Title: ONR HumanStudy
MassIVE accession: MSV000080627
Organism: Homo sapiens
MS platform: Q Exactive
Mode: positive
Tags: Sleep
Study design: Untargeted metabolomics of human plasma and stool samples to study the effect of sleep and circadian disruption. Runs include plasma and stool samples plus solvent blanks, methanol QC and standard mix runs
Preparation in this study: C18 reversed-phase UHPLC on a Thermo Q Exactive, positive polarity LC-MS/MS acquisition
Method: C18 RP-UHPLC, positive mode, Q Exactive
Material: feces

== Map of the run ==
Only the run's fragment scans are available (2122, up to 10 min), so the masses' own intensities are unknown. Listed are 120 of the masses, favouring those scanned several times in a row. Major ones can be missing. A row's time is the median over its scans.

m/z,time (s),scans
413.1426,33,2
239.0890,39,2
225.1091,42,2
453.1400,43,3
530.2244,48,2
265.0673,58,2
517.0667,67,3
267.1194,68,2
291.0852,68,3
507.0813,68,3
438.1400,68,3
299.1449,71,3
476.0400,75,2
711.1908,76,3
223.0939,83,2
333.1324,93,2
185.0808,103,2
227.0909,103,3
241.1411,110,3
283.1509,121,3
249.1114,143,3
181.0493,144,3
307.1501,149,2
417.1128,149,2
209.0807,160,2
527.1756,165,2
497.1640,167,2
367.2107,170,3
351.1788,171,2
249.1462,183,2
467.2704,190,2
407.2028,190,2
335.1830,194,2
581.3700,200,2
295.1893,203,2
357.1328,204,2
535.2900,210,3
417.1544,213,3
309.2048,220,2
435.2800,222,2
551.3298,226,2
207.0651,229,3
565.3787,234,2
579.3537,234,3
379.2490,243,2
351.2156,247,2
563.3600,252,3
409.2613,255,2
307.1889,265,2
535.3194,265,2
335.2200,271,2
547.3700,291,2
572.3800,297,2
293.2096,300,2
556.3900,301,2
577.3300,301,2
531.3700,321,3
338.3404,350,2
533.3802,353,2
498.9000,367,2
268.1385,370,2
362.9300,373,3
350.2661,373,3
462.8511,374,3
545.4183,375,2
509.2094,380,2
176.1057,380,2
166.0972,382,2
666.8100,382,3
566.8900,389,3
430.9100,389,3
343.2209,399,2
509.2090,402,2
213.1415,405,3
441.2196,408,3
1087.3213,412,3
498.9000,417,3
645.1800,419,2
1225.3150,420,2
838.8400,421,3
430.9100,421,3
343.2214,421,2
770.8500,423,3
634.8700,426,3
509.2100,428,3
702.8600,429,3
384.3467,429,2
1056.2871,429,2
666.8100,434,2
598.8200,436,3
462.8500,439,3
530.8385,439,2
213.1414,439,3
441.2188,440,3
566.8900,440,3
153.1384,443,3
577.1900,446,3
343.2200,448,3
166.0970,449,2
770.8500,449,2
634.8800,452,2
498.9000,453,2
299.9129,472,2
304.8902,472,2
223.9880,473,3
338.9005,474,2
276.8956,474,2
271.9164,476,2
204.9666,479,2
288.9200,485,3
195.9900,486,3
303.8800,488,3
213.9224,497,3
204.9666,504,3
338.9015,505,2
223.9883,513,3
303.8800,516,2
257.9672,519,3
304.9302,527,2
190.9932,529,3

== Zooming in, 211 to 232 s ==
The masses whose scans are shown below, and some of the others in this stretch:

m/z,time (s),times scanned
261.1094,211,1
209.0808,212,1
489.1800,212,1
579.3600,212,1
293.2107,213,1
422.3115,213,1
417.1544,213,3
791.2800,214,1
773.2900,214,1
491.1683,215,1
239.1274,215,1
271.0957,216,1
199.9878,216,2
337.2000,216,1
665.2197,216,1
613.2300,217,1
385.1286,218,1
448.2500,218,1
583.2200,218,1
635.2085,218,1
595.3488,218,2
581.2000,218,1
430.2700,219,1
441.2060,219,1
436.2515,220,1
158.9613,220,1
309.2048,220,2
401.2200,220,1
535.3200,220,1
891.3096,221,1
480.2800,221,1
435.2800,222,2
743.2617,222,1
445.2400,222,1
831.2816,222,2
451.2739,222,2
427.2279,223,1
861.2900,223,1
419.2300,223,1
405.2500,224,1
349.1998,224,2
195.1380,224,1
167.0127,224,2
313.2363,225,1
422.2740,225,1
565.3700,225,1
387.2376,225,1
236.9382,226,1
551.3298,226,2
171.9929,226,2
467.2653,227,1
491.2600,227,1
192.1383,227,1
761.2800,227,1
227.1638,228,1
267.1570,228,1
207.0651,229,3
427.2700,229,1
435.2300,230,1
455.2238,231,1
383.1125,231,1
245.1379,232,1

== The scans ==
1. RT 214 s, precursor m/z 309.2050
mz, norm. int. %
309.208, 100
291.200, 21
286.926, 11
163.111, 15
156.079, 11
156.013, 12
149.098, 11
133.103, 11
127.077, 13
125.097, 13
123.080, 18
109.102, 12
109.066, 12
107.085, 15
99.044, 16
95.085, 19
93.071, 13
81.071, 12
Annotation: Composition C18H29O4+; not identified further. (p = 0.99).
Fragment ions: 81.071 C6H9+; 93.071 C7H9+; 95.085 C7H11+; 99.044 C5H7O2+; 107.085 C8H11+; 109.066 C7H9O+; 109.102 C8H13+; 123.080 C8H11O+; 163.111 C11H15O+; 309.208 C18H29O4+ precursor

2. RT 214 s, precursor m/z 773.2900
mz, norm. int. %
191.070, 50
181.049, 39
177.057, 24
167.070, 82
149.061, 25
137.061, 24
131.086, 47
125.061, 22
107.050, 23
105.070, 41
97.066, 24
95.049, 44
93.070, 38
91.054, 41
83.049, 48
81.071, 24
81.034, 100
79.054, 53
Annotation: Fragments with one fitting formula: 131.086 C10H11+, 125.061 C7H9O2+, 107.050 C7H7O+, 105.070 C8H9+, 97.066 C6H9O+, 93.070 C7H9+, 91.054 C7H7+, 81.071 C6H9+, 79.054 C6H7+. No confident formula. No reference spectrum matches.

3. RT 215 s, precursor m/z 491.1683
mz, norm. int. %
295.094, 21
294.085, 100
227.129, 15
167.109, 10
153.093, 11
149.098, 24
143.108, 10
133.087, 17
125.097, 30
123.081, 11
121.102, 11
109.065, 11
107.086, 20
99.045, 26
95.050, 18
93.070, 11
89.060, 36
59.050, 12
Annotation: Fragments with one fitting formula: 143.108 C8H15O2+, 123.081 C8H11O+, 121.102 C9H13+, 109.065 C7H9O+, 107.086 C8H11+, 99.045 C5H7O2+, 93.070 C7H9+, 89.060 C4H9O2+, 59.050 C3H7O+. No confident formula. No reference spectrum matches.

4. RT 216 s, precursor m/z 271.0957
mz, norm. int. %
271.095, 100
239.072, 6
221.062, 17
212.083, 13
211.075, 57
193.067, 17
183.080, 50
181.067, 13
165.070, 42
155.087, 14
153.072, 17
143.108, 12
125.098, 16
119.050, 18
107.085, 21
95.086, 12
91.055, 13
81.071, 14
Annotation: [M+H]+ of C16H14O4; a weak lead is COc1cc(C=Cc2ccc(O)c(C=O)c2)ccc1O or something close to it. (p = 0.50). Likely class: Stilbenes.
Fragment ions: 81.071 C6H9+; 91.055 C7H7+; 107.085 C8H11+; 165.070 C13H9+; 183.080 C13H11O+ loss of C3H4O3; 211.075 C14H11O2+ loss of C2H4O2; 271.095 C16H15O4+ precursor
Possible structures for C16H14O4 [M+H]+ (probability): COc1cc(C=Cc2ccc(O)c(C=O)c2)ccc1O 12%; COc1cc(C=Cc2ccc(O)cc2)cc(C=O)c1O (in silico) 5%; other 83%

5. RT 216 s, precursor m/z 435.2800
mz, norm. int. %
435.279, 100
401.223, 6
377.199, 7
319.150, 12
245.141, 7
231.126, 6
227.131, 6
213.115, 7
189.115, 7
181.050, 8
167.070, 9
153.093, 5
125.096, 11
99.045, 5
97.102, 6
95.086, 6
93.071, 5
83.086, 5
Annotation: Fragments with one fitting formula: 99.045 C5H7O2+, 97.102 C7H13+, 95.086 C7H11+, 93.071 C7H9+, 83.086 C6H11+. No confident formula. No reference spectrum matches.

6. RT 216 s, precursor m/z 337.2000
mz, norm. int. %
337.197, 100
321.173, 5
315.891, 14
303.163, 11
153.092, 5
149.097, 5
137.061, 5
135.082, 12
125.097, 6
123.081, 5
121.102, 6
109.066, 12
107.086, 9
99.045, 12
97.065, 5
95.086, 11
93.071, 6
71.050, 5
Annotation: Fragments with one fitting formula: 149.097 C10H13O+, 137.061 C8H9O2+, 125.097 C8H13O+, 123.081 C8H11O+, 121.102 C9H13+, 109.066 C7H9O+, 107.086 C8H11+, 99.045 C5H7O2+, 97.065 C6H9O+, 95.086 C7H11+, 93.071 C7H9+. No confident formula. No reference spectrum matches.

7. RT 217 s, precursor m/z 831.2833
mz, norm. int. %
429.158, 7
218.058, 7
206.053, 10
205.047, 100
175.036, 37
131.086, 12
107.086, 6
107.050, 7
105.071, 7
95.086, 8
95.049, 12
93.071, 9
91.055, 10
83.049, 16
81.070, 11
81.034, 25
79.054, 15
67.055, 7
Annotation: Fragments with one fitting formula: 131.086 C10H11+, 107.086 C8H11+, 107.050 C7H7O+, 105.071 C8H9+, 95.086 C7H11+, 93.071 C7H9+, 91.055 C7H7+, 81.070 C6H9+, 79.054 C6H7+, 67.055 C5H7+. No confident formula. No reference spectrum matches.

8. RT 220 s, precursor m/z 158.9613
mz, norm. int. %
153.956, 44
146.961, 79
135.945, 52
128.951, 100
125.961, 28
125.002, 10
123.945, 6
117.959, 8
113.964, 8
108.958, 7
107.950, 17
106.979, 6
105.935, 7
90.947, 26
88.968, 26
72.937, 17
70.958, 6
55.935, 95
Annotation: Likely salt cluster ion. (p = 0.80)

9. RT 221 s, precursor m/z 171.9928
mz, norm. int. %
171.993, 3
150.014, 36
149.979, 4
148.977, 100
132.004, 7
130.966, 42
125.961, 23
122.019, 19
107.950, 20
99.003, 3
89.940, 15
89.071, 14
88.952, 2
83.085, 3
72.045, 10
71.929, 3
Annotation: Likely inorganic or metal-containing ion. (p = 0.80)

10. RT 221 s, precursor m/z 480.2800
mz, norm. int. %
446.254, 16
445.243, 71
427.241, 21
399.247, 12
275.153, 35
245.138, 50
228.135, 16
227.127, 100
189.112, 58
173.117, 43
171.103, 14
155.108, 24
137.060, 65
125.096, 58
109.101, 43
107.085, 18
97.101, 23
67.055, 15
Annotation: Composition C22H42NO10+; not identified further. (p = 0.98).
Fragment ions: 67.055 C5H7+; 97.101 C7H13+; 107.085 C8H11+; 109.101 C8H13+; 125.096 C8H13O+; 137.060 C8H9O2+; 173.117 C9H17O3+; 189.112 C9H17O4+; 227.127 C12H19O4+; 245.138 C12H21O5+; 445.243 C22H37O9+ loss of H2O + NH3

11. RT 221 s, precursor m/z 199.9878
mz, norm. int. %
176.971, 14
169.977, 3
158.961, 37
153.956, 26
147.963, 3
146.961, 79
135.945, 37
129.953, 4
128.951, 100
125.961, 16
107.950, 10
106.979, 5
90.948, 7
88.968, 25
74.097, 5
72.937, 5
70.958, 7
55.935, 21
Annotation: Likely inorganic or metal-containing ion. (p = 0.80)

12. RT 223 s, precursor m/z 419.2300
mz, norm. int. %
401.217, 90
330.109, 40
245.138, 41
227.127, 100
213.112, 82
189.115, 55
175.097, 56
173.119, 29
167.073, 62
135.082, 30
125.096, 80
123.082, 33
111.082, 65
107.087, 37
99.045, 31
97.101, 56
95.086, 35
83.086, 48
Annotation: Best ion formula, uncertain: C20H35O9+.
Fragment ions: 83.086 C6H11+; 95.086 C7H11+; 97.101 C7H13+; 99.045 C5H7O2+; 107.087 C8H11+; 111.082 C7H11O+; 125.096 C8H13O+; 175.097 C8H15O4+; 213.112 C11H17O4+; 227.127 C12H19O4+; 245.138 C12H21O5+; 401.217 C20H33O8+ loss of H2O

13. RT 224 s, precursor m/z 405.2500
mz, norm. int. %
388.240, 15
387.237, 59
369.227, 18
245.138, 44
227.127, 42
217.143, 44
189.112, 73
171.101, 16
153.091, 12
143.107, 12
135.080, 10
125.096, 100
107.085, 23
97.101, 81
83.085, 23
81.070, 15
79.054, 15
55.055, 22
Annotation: Best ion formula, uncertain: C20H37O8+.
Fragment ions: 55.055 C4H7+; 79.054 C6H7+; 81.070 C6H9+; 83.085 C6H11+; 97.101 C7H13+; 107.085 C8H11+; 125.096 C8H13O+; 135.080 C9H11O+; 143.107 C8H15O2+; 153.091 C9H13O2+; 171.101 C9H15O3+; 189.112 C9H17O4+; 217.143 C11H21O4+; 227.127 C12H19O4+; 245.138 C12H21O5+; 369.227 C20H33O6+ loss of 2 H2O; 387.237 C20H35O7+ loss of H2O

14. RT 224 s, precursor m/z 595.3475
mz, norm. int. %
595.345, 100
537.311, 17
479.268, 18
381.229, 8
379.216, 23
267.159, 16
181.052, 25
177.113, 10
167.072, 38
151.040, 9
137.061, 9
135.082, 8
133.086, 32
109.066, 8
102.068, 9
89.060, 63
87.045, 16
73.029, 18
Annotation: Fragments with one fitting formula: 109.066 C7H9O+, 89.060 C4H9O2+, 87.045 C4H7O2+, 73.029 C3H5O2+. No confident formula. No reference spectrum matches.

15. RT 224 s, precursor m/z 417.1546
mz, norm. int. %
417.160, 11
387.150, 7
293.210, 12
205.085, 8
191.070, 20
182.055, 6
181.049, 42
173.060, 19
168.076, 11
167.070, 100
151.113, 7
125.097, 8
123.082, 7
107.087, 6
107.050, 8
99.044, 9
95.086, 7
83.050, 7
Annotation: Likely formula C22H24O8 ([M+H]+, ion C22H25O8+). (p = 0.79).
Fragment ions: 83.050 C5H7O+; 95.086 C7H11+; 99.044 C5H7O2+; 107.050 C7H7O+; 107.087 C8H11+; 123.082 C8H11O+; 167.070 C9H11O3+; 173.060 C11H9O2+; 181.049 C9H9O4+; 191.070 C11H11O3+; 205.085 C12H13O3+
Possible structures (probability): COc1cc(C2OCC3C(c4cc(OC)c5c(c4)OCO5)OCC23)cc(OC)c1O as [M+H]+ 7%; COc1cc(C2OCC3C(c4cc(OC)c(O)c(OC)c4)OCC23)cc(C=O)c1O as [M+H]+ 4%; Ciwujiatone, COc1cc(C(=O)C2COC(c3cc(OC)c(O)c(OC)c3)C2CO)cc(OC)c1O as [M+H-H2O]+ 4%; 1-Acetoxypinoresinol, COc1cc(C2OCC3(OC(C)=O)C(c4ccc(O)c(OC)c4)OCC23)ccc1O as [M+H]+ 4%; other 81%

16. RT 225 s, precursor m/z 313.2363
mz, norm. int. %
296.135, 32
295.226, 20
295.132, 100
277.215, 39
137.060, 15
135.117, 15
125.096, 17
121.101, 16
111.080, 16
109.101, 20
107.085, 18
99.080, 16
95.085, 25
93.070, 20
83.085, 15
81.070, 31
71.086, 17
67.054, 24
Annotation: Composition C18H33O4+; not identified further. (p = 0.92).
Fragment ions: 67.054 C5H7+; 71.086 C5H11+; 81.070 C6H9+; 83.085 C6H11+; 93.070 C7H9+; 95.085 C7H11+; 99.080 C6H11O+; 107.085 C8H11+; 109.101 C8H13+; 111.080 C7H11O+; 121.101 C9H13+; 125.096 C8H13O+; 135.117 C10H15+; 137.060 C8H9O2+; 277.215 C18H29O2+ loss of 2 H2O; 295.226 C18H31O3+ loss of H2O

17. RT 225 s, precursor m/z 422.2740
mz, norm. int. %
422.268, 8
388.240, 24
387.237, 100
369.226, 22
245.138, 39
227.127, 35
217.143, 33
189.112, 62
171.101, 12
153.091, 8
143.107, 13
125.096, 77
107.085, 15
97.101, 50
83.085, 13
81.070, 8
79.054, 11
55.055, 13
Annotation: Best ion formula, uncertain: C20H40NO8+.
Fragment ions: 55.055 C4H7+; 79.054 C6H7+; 81.070 C6H9+; 83.085 C6H11+; 97.101 C7H13+; 107.085 C8H11+; 125.096 C8H13O+; 143.107 C8H15O2+; 153.091 C9H13O2+; 171.101 C9H15O3+; 189.112 C9H17O4+; 217.143 C11H21O4+; 227.127 C12H19O4+; 245.138 C12H21O5+; 369.226 C20H33O6+ loss of 2 H2O + NH3; 387.237 C20H35O7+ loss of H2O + NH3

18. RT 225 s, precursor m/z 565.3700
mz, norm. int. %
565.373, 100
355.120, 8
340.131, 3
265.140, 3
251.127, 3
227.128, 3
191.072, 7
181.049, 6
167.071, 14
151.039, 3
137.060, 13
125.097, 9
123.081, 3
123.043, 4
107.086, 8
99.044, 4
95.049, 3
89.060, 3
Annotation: Fragments with one fitting formula: 125.097 C8H13O+, 107.086 C8H11+, 89.060 C4H9O2+. Ranked ion formulas (unconfirmed): C27H53N2O10+, score 0.09. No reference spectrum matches.

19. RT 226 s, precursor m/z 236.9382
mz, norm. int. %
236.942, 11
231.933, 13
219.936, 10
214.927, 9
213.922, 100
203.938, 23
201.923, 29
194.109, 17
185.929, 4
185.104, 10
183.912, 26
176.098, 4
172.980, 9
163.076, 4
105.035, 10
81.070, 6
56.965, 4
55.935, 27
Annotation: Likely inorganic or metal-containing ion. (p = 0.80)

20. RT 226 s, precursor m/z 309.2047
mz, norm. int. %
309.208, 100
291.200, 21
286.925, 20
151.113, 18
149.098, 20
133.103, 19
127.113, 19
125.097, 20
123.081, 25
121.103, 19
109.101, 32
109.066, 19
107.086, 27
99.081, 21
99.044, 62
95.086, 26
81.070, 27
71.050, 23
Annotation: Best ion formula, uncertain: C18H29O4+. (p = 0.80).
Fragment ions: 71.050 C4H7O+; 81.070 C6H9+; 95.086 C7H11+; 99.044 C5H7O2+; 99.081 C6H11O+; 107.086 C8H11+; 109.066 C7H9O+; 109.101 C8H13+; 123.081 C8H11O+; 309.208 C18H29O4+ precursor

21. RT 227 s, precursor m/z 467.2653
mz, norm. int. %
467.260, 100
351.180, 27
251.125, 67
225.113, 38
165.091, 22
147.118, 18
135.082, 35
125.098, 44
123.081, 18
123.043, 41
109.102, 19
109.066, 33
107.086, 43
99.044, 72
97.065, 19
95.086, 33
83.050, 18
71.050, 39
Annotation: Fragments with one fitting formula: 123.081 C8H11O+, 109.102 C8H13+, 109.066 C7H9O+, 107.086 C8H11+, 95.086 C7H11+, 83.050 C5H7O+. No confident formula. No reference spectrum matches.

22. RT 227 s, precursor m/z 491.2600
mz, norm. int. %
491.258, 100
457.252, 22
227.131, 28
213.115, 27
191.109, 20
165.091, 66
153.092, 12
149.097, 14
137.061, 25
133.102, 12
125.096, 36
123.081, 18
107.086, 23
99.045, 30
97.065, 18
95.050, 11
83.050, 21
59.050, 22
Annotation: Likely formula C25H40O8 ([M+Na]+, ion C25H40NaO8+). This scan alone may not settle the call. (p = 0.71).
Fragment ions: 59.050 C3H7O+; 83.050 C5H7O+; 95.050 C6H7O+; 97.065 C6H9O+; 99.045 C5H7O2+; 107.086 C8H11+; 123.081 C8H11O+; 125.096 C8H13O+; 149.097 C10H13O+; 165.091 C10H13O2+; 491.258 C25H40NaO8+ precursor

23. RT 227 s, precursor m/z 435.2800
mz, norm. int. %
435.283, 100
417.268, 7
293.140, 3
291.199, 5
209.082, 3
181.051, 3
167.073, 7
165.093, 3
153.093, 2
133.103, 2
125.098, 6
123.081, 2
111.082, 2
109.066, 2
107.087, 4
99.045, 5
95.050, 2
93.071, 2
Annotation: Neutral losses: H2O to 417.268. Fragments with one fitting formula: 123.081 C8H11O+, 111.082 C7H11O+, 109.066 C7H9O+, 107.087 C8H11+, 99.045 C5H7O2+, 95.050 C6H7O+, 93.071 C7H9+. No confident formula. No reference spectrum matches.

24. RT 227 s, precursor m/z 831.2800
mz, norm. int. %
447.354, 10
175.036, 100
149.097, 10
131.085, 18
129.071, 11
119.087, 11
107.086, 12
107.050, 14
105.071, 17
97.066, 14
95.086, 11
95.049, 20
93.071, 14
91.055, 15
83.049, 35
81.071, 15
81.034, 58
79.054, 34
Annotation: Fragments with one fitting formula: 131.085 C10H11+, 107.086 C8H11+, 107.050 C7H7O+, 105.071 C8H9+, 97.066 C6H9O+, 95.086 C7H11+, 93.071 C7H9+, 91.055 C7H7+, 81.071 C6H9+, 79.054 C6H7+. No confident formula. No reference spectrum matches.

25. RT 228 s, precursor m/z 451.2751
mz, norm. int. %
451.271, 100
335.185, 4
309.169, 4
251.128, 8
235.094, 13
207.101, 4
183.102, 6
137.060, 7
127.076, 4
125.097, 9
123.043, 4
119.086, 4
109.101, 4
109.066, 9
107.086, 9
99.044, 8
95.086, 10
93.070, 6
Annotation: Best ion formula, uncertain: C21H40NO9+. The selected precursor is its M+1 isotope peak. (p = 0.53)

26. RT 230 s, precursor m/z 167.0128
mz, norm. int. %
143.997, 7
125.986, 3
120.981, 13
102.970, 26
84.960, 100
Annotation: Likely inorganic or metal-containing ion. (p = 0.80)

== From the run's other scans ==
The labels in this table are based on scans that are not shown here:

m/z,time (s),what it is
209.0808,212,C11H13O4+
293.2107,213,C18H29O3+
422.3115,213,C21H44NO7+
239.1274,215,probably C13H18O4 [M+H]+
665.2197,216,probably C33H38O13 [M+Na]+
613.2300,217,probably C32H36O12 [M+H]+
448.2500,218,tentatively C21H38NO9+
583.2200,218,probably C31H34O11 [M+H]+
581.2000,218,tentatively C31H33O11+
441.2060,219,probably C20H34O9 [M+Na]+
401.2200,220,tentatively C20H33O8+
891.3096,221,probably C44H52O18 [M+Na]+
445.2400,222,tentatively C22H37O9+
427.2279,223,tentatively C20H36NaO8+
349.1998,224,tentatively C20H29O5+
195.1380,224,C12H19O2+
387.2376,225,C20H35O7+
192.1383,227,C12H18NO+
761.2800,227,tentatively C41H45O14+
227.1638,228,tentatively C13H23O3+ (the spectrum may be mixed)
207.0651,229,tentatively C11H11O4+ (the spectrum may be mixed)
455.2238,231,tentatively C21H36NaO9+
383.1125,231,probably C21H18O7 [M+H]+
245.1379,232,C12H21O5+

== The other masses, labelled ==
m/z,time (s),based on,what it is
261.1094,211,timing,probably [M+Na]+ of the molecule that gives 239.1274 (C13H18O4)
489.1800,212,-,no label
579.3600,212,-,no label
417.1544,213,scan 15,probably C22H24O8 [M+H]+
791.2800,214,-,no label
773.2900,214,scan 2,no label
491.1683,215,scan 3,no label
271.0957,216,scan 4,"tentatively COc1cc(C=Cc2ccc(O)c(C=O)c2)ccc1O or an isomer, C16H14O4 [M+H]+"
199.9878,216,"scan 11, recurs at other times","probably an inorganic or metal-containing ion (perhaps background, or a peak's tail)"
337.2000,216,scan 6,no label
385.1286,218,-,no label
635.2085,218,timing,probably [M+Na]+ of the molecule that gives 613.2300 (C32H36O12)
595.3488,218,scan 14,no label
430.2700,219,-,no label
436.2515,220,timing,probably [M+NH4]+ of the molecule that gives 441.2060 (C20H34O9)
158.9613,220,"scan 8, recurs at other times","probably a salt cluster ion (perhaps background, or a peak's tail)"
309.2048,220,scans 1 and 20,C18H29O4+
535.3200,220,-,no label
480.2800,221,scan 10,C22H42NO10+
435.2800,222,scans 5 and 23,no label
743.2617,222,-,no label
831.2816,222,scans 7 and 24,no label
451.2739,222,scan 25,perhaps an isotope peak of C21H40NO9+
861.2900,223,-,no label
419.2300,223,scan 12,tentatively C20H35O9+
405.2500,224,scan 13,tentatively C20H37O8+
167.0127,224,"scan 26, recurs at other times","probably an inorganic or metal-containing ion (perhaps background, or a peak's tail)"
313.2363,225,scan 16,C18H33O4+
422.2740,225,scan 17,tentatively C20H40NO8+
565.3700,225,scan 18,no label
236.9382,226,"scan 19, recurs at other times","probably an inorganic or metal-containing ion (perhaps background, or a peak's tail)"
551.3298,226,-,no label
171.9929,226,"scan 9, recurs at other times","probably an inorganic or metal-containing ion (perhaps background, or a peak's tail)"
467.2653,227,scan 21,no label
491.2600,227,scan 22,probably C25H40O8 [M+Na]+
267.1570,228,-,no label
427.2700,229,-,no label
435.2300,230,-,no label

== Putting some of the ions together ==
- At 215 s, 2 masses probably come from one molecule, C13H18O4: 239.1274 [M+H]+ and 261.1094 [M+Na]+.
- At 217 s, 2 masses probably come from one molecule, C32H36O12: 613.2300 [M+H]+ and 635.2085 [M+Na]+.
- At 219 s, 2 masses probably come from one molecule, C20H34O9: 441.2060 [M+Na]+ and 436.2515 [M+NH4]+.